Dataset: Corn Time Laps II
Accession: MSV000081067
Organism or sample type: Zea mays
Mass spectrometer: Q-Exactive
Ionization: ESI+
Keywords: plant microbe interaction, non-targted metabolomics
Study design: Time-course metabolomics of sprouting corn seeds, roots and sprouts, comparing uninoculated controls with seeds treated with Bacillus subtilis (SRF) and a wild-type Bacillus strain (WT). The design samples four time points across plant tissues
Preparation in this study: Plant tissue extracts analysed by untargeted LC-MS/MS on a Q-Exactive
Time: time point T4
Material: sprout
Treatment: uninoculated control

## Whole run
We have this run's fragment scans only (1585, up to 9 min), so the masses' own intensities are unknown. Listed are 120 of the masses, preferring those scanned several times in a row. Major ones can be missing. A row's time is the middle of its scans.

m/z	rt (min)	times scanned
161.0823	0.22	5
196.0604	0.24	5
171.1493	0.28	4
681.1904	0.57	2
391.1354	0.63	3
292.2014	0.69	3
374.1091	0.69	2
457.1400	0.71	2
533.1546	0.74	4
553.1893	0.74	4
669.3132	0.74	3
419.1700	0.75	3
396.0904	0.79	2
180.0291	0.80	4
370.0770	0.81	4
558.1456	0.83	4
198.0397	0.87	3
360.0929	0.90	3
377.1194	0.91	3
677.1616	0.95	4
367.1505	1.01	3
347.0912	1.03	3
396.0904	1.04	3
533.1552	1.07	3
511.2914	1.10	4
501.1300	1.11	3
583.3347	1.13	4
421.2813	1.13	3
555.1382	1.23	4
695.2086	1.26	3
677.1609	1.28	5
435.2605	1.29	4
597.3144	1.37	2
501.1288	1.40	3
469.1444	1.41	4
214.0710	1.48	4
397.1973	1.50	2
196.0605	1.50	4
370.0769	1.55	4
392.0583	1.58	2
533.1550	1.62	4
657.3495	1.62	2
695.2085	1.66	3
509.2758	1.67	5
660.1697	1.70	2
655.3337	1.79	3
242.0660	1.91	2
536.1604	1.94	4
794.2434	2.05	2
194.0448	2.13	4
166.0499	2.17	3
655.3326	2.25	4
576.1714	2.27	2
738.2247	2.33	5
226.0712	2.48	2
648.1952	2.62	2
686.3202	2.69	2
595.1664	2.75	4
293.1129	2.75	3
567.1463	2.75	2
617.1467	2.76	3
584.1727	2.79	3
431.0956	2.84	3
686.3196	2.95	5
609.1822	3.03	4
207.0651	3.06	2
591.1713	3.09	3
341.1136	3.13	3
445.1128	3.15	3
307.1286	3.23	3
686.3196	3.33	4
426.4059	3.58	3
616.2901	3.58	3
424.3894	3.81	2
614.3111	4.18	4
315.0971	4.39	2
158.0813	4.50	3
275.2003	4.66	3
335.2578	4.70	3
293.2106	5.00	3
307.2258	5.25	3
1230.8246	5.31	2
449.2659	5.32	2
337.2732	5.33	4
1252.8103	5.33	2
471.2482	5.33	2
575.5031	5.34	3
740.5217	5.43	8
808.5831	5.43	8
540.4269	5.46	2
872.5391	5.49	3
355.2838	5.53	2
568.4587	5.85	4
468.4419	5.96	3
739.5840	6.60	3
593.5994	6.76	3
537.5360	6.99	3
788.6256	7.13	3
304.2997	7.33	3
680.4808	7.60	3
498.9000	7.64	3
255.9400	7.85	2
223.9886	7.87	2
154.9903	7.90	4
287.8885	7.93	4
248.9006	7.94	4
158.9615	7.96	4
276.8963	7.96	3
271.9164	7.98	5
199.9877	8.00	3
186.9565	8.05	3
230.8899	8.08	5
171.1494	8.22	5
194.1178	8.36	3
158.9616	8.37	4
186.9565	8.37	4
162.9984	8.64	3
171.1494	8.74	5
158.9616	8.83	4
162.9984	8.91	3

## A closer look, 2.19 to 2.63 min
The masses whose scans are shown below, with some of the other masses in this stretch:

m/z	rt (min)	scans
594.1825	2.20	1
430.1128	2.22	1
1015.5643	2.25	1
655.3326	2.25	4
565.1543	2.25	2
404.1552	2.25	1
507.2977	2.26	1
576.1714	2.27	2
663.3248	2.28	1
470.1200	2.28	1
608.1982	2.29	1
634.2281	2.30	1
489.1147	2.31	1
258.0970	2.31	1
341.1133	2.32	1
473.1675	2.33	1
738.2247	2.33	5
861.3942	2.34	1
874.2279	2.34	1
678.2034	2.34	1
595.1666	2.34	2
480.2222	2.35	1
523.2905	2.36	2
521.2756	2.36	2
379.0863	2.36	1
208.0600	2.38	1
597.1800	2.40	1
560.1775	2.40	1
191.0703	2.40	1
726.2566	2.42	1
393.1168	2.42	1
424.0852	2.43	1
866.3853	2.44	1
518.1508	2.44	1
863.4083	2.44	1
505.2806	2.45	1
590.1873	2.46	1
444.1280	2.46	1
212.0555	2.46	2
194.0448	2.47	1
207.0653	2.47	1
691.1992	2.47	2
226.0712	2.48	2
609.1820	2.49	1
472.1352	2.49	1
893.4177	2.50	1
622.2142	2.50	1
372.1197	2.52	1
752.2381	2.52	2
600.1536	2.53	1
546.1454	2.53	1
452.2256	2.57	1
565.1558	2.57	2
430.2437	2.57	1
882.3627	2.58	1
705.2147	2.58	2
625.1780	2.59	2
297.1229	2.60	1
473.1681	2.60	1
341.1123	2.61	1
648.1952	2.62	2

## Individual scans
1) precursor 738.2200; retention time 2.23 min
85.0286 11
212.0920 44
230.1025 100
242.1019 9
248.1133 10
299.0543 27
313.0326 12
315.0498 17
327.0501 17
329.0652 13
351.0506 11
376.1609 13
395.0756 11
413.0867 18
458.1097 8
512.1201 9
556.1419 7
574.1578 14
Ion C33H40NO18+, likely [M+H]+ of C33H39NO18; structure open.
Peak formulas, by exact mass: 574.1578 = C27H28NO13+ loss of C6H12O5; 512.1201 = C25H22NO11+; 458.1097 = C22H20NO10+; 413.0867 = C21H17O9+; 395.0756 = C21H15O8+; 376.1609 = C16H26NO9+; 351.0506 = C19H11O7+; 329.0652 = C17H13O7+; 327.0501 = C17H11O7+; 315.0498 = C16H11O7+; 299.0543 = C16H11O6+; 248.1133 = C10H18NO6+; 242.1019 = C11H16NO5+; 230.1025 = C10H16NO5+; 212.0920 = C10H14NO4+; 85.0286 = C4H5O2+

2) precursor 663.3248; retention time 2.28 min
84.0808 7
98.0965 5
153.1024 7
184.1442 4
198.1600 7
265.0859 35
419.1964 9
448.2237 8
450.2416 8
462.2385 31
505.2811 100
Fragments with one fitting formula: 153.1024 C8H13N2O+, 98.0965 C6H12N+, 84.0808 C5H10N+.

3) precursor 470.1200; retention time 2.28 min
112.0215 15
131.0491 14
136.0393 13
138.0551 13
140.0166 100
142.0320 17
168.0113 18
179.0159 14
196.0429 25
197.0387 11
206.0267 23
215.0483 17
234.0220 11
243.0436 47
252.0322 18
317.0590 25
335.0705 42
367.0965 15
Fragments with one fitting formula: 138.0551 C7H8NO2+.

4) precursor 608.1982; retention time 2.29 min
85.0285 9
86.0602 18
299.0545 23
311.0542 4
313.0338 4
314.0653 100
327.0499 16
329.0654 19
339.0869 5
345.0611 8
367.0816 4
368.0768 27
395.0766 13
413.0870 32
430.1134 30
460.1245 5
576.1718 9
Ion formula probably C28H34NO14+. A better scan would help confirm this.
Peak formulas, by exact mass: 576.1718 = C27H30NO13+ loss of CH4O; 460.1245 = C22H22NO10+ loss of C6H12O4; 430.1134 = C21H20NO9+ loss of C7H14O5; 413.0870 = C21H17O9+ loss of C7H17NO5; 368.0768 = C19H14NO7+; 367.0816 = C20H15O7+; 345.0611 = C17H13O8+; 339.0869 = C19H15O6+; 329.0654 = C17H13O7+; 327.0499 = C17H11O7+; 314.0653 = C16H12NO6+; 313.0338 = C16H9O7+; 311.0542 = C17H11O6+; 299.0545 = C16H11O6+; 86.0602 = C4H8NO+; 85.0285 = C4H5O2+

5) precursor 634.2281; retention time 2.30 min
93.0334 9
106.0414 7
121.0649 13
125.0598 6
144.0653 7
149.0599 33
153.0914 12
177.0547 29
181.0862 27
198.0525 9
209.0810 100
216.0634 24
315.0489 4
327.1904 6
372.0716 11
Fragments with one fitting formula: 144.0653 C6H10NO3+, 125.0598 C7H9O2+, 121.0649 C8H9O+, 93.0334 C6H5O+. Candidate ion formulas, none certain: C34H36NO11+, score 0.45.

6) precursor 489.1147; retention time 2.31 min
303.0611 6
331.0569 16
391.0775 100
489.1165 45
Candidate ion formulas, none certain: C14H27N4O11P2+, score 0.40; C23H25N2O6S2+, score 0.21; C19H27ClNaO11+, score 0.12.

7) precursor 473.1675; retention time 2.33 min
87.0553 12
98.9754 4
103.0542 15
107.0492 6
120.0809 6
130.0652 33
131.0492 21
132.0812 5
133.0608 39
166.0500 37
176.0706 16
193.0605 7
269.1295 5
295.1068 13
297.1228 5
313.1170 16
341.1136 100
Fragments with one fitting formula: 132.0812 C9H10N+, 130.0652 C9H8N+, 120.0809 C8H10N+, 107.0492 C7H7O+, 103.0542 C8H7+, 87.0553 C3H7N2O+.

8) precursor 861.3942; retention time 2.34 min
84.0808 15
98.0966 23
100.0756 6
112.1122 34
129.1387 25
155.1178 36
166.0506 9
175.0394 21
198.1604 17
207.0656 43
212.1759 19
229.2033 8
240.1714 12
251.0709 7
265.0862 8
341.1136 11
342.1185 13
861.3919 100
Fragments with one fitting formula: 155.1178 C8H15N2O+, 129.1387 C7H17N2+, 112.1122 C7H14N+, 100.0756 C5H10NO+, 98.0966 C6H12N+, 84.0808 C5H10N+.

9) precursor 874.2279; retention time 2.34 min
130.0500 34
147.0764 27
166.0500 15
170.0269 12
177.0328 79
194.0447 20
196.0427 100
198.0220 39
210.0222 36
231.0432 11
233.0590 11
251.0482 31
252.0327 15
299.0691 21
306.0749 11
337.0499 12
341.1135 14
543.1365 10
Fragments with one fitting formula: 147.0764 C5H11N2O3+, 130.0500 C5H8NO3+.

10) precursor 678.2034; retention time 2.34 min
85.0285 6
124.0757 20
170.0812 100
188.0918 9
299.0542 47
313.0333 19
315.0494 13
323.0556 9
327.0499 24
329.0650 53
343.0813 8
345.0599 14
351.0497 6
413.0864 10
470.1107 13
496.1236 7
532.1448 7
Ion C31H36NO16+, likely [M+H]+ of C31H35NO16; structure open.
Peak formulas, by exact mass: 532.1448 = C25H26NO12+ loss of C6H10O4; 496.1236 = C25H22NO10+ loss of C6H14O6; 413.0864 = C21H17O9+; 351.0497 = C19H11O7+; 345.0599 = C17H13O8+; 343.0813 = C18H15O7+; 329.0650 = C17H13O7+; 327.0499 = C17H11O7+; 323.0556 = C18H11O6+; 315.0494 = C16H11O7+; 313.0333 = C16H9O7+; 299.0542 = C16H11O6+; 188.0918 = C8H14NO4+; 170.0812 = C8H12NO3+; 124.0757 = C7H10NO+; 85.0285 = C4H5O2+

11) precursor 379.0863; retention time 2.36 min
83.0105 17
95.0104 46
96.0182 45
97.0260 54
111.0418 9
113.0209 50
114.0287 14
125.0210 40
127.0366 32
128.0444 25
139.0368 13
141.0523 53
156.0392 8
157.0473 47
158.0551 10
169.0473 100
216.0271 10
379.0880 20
Candidate ion formulas, none certain: C12H20NaO12+, score 0.12.

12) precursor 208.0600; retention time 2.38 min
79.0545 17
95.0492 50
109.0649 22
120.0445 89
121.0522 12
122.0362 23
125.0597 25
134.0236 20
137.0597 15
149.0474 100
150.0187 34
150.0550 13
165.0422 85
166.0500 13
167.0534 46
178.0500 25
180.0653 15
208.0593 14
Ion formula probably C10H10NO4+.
Peak formulas, by exact mass: 208.0593 = C10H10NO4+ (precursor); 180.0653 = C9H10NO3+ loss of CO; 178.0500 = C9H8NO3+ loss of CH2O; 166.0500 = C8H8NO3+ loss of C2H2O; 165.0422 = C8H7NO3+•; 150.0550 = C8H8NO2+ loss of C2H2O2; 150.0187 = C7H4NO3+ loss of C3H6O; 149.0474 = C8H7NO2+•; 137.0597 = C8H9O2+ loss of C2HNO2; 134.0236 = C7H4NO2+ loss of C3H6O2; 125.0597 = C7H9O2+ loss of C3HNO2; 122.0362 = C7H6O2+•; 121.0522 = C7H7NO+•; 120.0445 = C7H6NO+ loss of C3H4O3; 109.0649 = C7H9O+ loss of C3HNO3; 95.0492 = C6H7O+ loss of C4H3NO3; 79.0545 = C6H7+ loss of C4H3NO4

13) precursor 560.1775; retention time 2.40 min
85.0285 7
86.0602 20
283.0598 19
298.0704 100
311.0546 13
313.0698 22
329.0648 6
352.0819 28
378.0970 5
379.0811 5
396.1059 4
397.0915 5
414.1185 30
Ion C27H30NO12+, likely [M+H]+ of C27H29NO12; structure open.
Peak formulas, by exact mass: 414.1185 = C21H20NO8+ loss of C6H10O4; 397.0915 = C21H17O8+ loss of C6H13NO4; 379.0811 = C21H15O7+ loss of C6H15NO5; 378.0970 = C21H16NO6+ loss of C6H14O6; 352.0819 = C19H14NO6+; 329.0648 = C17H13O7+; 313.0698 = C17H13O6+; 311.0546 = C17H11O6+; 298.0704 = C16H12NO5+; 283.0598 = C16H11O5+; 86.0602 = C4H8NO+; 85.0285 = C4H5O2+

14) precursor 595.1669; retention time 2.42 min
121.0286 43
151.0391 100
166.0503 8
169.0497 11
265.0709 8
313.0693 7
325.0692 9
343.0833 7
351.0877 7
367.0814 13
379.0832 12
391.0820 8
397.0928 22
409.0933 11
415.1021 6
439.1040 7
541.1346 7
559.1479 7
Ion formula probably C27H31O15+. A better scan would help confirm this.
Peak formulas, by exact mass: 541.1346 = C27H25O12+ loss of 3 H2O; 415.1021 = C21H19O9+ loss of C6H12O6; 397.0928 = C21H17O8+ loss of C6H14O7; 367.0814 = C20H15O7+; 351.0877 = C20H15O6+; 313.0693 = C17H13O6+; 265.0709 = C13H13O6+; 169.0497 = C8H9O4+; 151.0391 = C8H7O3+; 121.0286 = C7H5O2+

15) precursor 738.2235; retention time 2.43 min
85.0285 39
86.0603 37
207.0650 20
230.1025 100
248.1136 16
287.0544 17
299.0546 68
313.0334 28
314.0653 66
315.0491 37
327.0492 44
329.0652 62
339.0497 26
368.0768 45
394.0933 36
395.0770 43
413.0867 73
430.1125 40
Ion C33H40NO18+, likely [M+H]+ of C33H39NO18; structure open.
Peak formulas, by exact mass: 430.1125 = C21H20NO9+; 413.0867 = C21H17O9+; 395.0770 = C21H15O8+; 394.0933 = C21H16NO7+; 368.0768 = C19H14NO7+; 339.0497 = C18H11O7+; 329.0652 = C17H13O7+; 327.0492 = C17H11O7+; 315.0491 = C16H11O7+; 314.0653 = C16H12NO6+; 313.0334 = C16H9O7+; 299.0546 = C16H11O6+; 287.0544 = C15H11O6+; 248.1136 = C10H18NO6+; 230.1025 = C10H16NO5+; 207.0650 = C11H11O4+; 86.0603 = C4H8NO+; 85.0285 = C4H5O2+

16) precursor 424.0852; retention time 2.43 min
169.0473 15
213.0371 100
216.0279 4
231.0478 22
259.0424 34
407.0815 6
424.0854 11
Ion C16H19NNaO11+, likely [M+Na]+ of C16H19NO11; structure open. Another ion of the same compound would help confirm this.
Peak formulas, by exact mass: 424.0854 = C16H19NNaO11+ (precursor); 259.0424 = C8H12NaO8+ loss of C8H7NO3; 231.0478 = C7H12NaO7+ loss of C9H7NO4; 213.0371 = C7H10NaO6+; 169.0473 = C6H10NaO4+

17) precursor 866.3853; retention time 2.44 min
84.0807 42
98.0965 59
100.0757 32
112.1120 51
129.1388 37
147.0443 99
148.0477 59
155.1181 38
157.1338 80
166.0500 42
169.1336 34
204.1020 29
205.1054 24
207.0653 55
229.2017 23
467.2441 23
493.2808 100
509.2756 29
Fragments with one fitting formula: 169.1336 C9H17N2O+, 157.1338 C8H17N2O+, 155.1181 C8H15N2O+, 129.1388 C7H17N2+, 112.1120 C7H14N+, 100.0757 C5H10NO+, 98.0965 C6H12N+, 84.0807 C5H10N+.

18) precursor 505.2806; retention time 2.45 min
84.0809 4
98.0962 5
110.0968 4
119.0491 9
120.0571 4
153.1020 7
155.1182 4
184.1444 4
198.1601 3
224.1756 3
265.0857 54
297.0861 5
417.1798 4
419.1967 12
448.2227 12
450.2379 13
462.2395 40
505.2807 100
Ion formula probably C29H37N4O4+.
Peak formulas, by exact mass: 505.2807 = C29H37N4O4+ (precursor); 462.2395 = C27H32N3O4+ loss of C2H5N; 450.2379 = C26H32N3O4+ loss of C3H5N; 448.2227 = C26H30N3O4+ loss of C3H7N; 419.1967 = C25H27N2O4+ loss of C4H10N2; 417.1798 = C25H25N2O4+ loss of C4H12N2; 297.0861 = C16H13N2O4+; 265.0857 = C17H13O3+; 224.1756 = C12H22N3O+; 198.1601 = C10H20N3O+; 184.1444 = C9H18N3O+; 155.1182 = C8H15N2O+; 153.1020 = C8H13N2O+; 119.0491 = C8H7O+; 110.0968 = C7H12N+; 98.0962 = C6H12N+; 84.0809 = C5H10N+

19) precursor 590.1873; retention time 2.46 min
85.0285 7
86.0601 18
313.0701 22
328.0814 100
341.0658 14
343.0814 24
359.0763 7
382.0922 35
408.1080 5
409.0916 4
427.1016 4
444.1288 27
Ion formula probably C28H32NO13+.
Peak formulas, by exact mass: 444.1288 = C22H22NO9+ loss of C6H10O4; 427.1016 = C22H19O9+ loss of C6H13NO4; 409.0916 = C22H17O8+ loss of C6H15NO5; 408.1080 = C22H18NO7+ loss of C6H14O6; 382.0922 = C20H16NO7+; 359.0763 = C18H15O8+; 343.0814 = C18H15O7+; 341.0658 = C18H13O7+; 328.0814 = C17H14NO6+; 313.0701 = C17H13O6+; 86.0601 = C4H8NO+; 85.0285 = C4H5O2+

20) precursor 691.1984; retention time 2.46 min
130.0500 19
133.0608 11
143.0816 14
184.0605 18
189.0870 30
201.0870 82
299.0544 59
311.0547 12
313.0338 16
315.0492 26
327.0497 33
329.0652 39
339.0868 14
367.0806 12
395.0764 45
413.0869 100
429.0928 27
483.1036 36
Fragments with one fitting formula: 143.0816 C6H11N2O2+, 130.0500 C5H8NO3+. Candidate ion formulas, none certain: C31H35N2O16+, score 0.10.

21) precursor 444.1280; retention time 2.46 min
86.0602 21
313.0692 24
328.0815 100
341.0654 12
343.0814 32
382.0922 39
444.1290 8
Fragments with one fitting formula: 86.0602 C4H8NO+. Candidate ion formulas, none certain: C14H26N3O11S+, score 0.19.

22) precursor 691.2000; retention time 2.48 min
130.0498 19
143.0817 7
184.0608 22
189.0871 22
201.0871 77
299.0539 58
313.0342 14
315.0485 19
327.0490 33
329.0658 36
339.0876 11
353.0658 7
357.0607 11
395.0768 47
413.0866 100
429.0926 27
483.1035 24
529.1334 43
Fragments with one fitting formula: 143.0817 C6H11N2O2+, 130.0498 C5H8NO3+.

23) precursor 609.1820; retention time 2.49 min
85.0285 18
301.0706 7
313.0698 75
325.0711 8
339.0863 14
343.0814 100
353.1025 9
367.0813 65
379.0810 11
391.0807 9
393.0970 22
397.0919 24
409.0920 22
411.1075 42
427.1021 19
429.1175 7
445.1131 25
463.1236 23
[M+H]+ of C28H32O15; a weak lead is COc1cc(-c2cc(=O)c3c(O)c(C4OC(CO)C(O)C(O)C4OC4OC(C)C(O)C(O)C4O)c(O)cc3o2)ccc1O or something close to it. Likely class: Flavonoids.
Peak formulas, by exact mass: 463.1236 = C22H23O11+ loss of C6H10O4; 445.1131 = C22H21O10+ loss of C6H12O5; 429.1175 = C22H21O9+ loss of C6H12O6; 427.1021 = C22H19O9+ loss of C6H14O6; 411.1075 = C22H19O8+ loss of C6H14O7; 397.0919 = C21H17O8+; 367.0813 = C20H15O7+; 353.1025 = C20H17O6+; 343.0814 = C18H15O7+; 339.0863 = C19H15O6+; 325.0711 = C18H13O6+; 313.0698 = C17H13O6+; 301.0706 = C16H13O6+; 85.0285 = C4H5O2+

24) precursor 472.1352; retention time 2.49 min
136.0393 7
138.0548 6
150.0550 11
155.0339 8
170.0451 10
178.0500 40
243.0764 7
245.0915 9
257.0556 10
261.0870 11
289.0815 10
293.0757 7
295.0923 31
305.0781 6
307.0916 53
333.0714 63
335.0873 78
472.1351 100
Candidate ion formulas, none certain: C22H22N3O9+, score 0.55. Top candidate: [M+H]+ of C22H21N3O9. Under C22H22N3O9+: fragments: 335.0873 C15H15N2O7+, 333.0714 C15H13N2O7+, 307.0916 C14H15N2O6+, 305.0781 C14H13N2O6+, 295.0923 C13H15N2O6+, 293.0757 C13H13N2O6+, 289.0815 C14H13N2O5+, 261.0870 C13H13N2O4+, 257.0556 C13H9N2O4+, 245.0915 C13H13N2O3+, 243.0764 C13H11N2O3+, 178.0500 C9H8NO3+, 170.0451 C7H8NO4+, 155.0339 C7H7O4+, 150.0550 C8H8NO2+, 138.0548 C7H8NO2+, 136.0393 C7H6NO2+.

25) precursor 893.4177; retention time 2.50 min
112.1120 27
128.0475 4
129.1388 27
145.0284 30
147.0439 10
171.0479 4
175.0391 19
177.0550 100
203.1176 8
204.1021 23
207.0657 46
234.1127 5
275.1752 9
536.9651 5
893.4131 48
Fragments with one fitting formula: 129.1388 C7H17N2+, 112.1120 C7H14N+.

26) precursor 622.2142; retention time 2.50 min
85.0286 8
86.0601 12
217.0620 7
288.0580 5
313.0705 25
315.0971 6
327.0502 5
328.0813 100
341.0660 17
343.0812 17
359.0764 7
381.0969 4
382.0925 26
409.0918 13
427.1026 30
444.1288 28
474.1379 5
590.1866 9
Ion C29H36NO14+, likely [M+H]+ of C29H35NO14; structure open.
Peak formulas, by exact mass: 590.1866 = C28H32NO13+ loss of CH4O; 474.1379 = C23H24NO10+ loss of C6H12O4; 444.1288 = C22H22NO9+ loss of C7H14O5; 427.1026 = C22H19O9+ loss of C7H17NO5; 382.0925 = C20H16NO7+; 381.0969 = C21H17O7+; 359.0764 = C18H15O8+; 343.0812 = C18H15O7+; 341.0660 = C18H13O7+; 328.0813 = C17H14NO6+; 327.0502 = C17H11O7+; 313.0705 = C17H13O6+; 86.0601 = C4H8NO+; 85.0286 = C4H5O2+

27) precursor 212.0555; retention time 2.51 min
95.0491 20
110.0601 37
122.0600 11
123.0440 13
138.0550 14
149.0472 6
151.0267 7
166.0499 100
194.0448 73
[M+H]+ of C9H9NO5, probably DIMBOA, COc1ccc2c(c1)OC(O)C(=O)N2O. Likely class: Benzoxazines.
Structure candidates for C9H9NO5 [M+H]+, most likely first: DIMBOA, COc1ccc2c(c1)OC(O)C(=O)N2O: 0.80; something else: 0.20
Peak formulas, by exact mass: 194.0448 = C9H8NO4+ loss of H2O; 166.0499 = C8H8NO3+ loss of CH2O2; 138.0550 = C7H8NO2+ loss of C2H2O3; 123.0440 = C7H7O2+ loss of C2H3NO3; 122.0600 = C7H8NO+ loss of C2H2O4; 110.0601 = C6H8NO+ loss of C3H2O4; 95.0491 = C6H7O+ loss of C3H3NO4

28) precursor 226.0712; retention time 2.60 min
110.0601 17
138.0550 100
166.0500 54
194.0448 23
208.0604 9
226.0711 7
[M+H]+ of C10H11NO5; best candidate, uncertain: HDMBOA, COc1ccc2c(c1)OC(O)C(=O)N2OC.
Structure candidates for C10H11NO5 [M+H]+, most likely first: HDMBOA, COc1ccc2c(c1)OC(O)C(=O)N2OC: 0.65; COC(=O)C(=O)Nc1cc(OC)ccc1O (in silico): 0.03; something else: 0.32
Peak formulas, by exact mass: 226.0711 = C10H12NO5+ (precursor); 208.0604 = C10H10NO4+ loss of H2O; 194.0448 = C9H8NO4+ loss of CH4O; 166.0500 = C8H8NO3+ loss of C2H4O2; 138.0550 = C7H8NO2+ loss of C3H4O3; 110.0601 = C6H8NO+ loss of C4H4O4

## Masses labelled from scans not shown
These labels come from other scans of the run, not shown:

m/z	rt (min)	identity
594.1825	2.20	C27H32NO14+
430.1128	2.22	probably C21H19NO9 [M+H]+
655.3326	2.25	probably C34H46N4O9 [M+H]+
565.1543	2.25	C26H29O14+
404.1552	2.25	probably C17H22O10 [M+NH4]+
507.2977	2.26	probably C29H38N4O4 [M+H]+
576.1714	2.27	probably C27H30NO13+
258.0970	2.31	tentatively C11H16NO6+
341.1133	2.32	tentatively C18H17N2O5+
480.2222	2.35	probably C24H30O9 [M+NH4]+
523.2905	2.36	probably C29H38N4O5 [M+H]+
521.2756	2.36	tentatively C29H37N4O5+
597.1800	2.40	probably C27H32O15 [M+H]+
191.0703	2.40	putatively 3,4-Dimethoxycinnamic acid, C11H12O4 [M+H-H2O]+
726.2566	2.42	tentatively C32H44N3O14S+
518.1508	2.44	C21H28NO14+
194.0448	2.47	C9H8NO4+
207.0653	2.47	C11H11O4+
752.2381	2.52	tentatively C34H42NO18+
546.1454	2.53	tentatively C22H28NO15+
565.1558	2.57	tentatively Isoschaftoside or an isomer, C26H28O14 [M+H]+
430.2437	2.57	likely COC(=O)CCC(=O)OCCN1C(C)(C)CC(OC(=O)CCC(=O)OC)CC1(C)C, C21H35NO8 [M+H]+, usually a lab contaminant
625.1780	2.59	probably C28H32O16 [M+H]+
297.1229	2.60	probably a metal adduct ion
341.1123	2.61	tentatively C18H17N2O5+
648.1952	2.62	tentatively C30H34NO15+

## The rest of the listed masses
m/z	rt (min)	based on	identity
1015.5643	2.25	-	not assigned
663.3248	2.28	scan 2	not assigned
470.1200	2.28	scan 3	not assigned
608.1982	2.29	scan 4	tentatively C28H34NO14+
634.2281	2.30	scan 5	not assigned
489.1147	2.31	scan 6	not assigned
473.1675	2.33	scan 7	not assigned
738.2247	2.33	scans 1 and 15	probably C33H39NO18 [M+H]+
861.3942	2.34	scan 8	not assigned
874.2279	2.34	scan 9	not assigned
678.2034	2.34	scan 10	probably C31H35NO16 [M+H]+
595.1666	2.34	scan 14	tentatively C27H31O15+
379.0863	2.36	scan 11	not assigned
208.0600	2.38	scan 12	tentatively C10H10NO4+
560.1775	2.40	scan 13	probably C27H29NO12 [M+H]+
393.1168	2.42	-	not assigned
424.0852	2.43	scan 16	probably C16H19NO11 [M+Na]+
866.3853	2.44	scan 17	not assigned
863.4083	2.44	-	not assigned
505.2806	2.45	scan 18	tentatively C29H37N4O4+
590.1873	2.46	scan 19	tentatively C28H32NO13+
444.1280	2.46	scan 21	not assigned
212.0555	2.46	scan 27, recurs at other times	likely DIMBOA, C9H9NO5 [M+H]+ (perhaps background, or a peak's tail)
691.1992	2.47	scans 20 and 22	not assigned
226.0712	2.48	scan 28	tentatively HDMBOA, C10H11NO5 [M+H]+
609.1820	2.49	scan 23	tentatively COc1cc(-c2cc(=O)c3c(O)c(C4OC(CO)C(O)C(O)C4OC4OC(C)C(O)C(O)C4O)c(O)cc3o2)ccc1O or an isomer, C28H32O15 [M+H]+
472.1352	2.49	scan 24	not assigned
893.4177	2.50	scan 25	not assigned
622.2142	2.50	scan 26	probably C29H35NO14 [M+H]+
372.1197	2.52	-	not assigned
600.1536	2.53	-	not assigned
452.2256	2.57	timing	probably [M+Na]+ of the molecule that gives 430.2437 (C21H35NO8), usually a lab contaminant
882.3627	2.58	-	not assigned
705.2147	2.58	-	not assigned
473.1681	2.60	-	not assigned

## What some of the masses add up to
- At 2.57 min, 2 masses probably come from one molecule, likely COC(=O)CCC(=O)OCCN1C(C)(C)CC(OC(=O)CCC(=O)OC)CC1(C)C (C21H35NO8), usually a lab contaminant: 430.2437 [M+H]+ and 452.2256 [M+Na]+.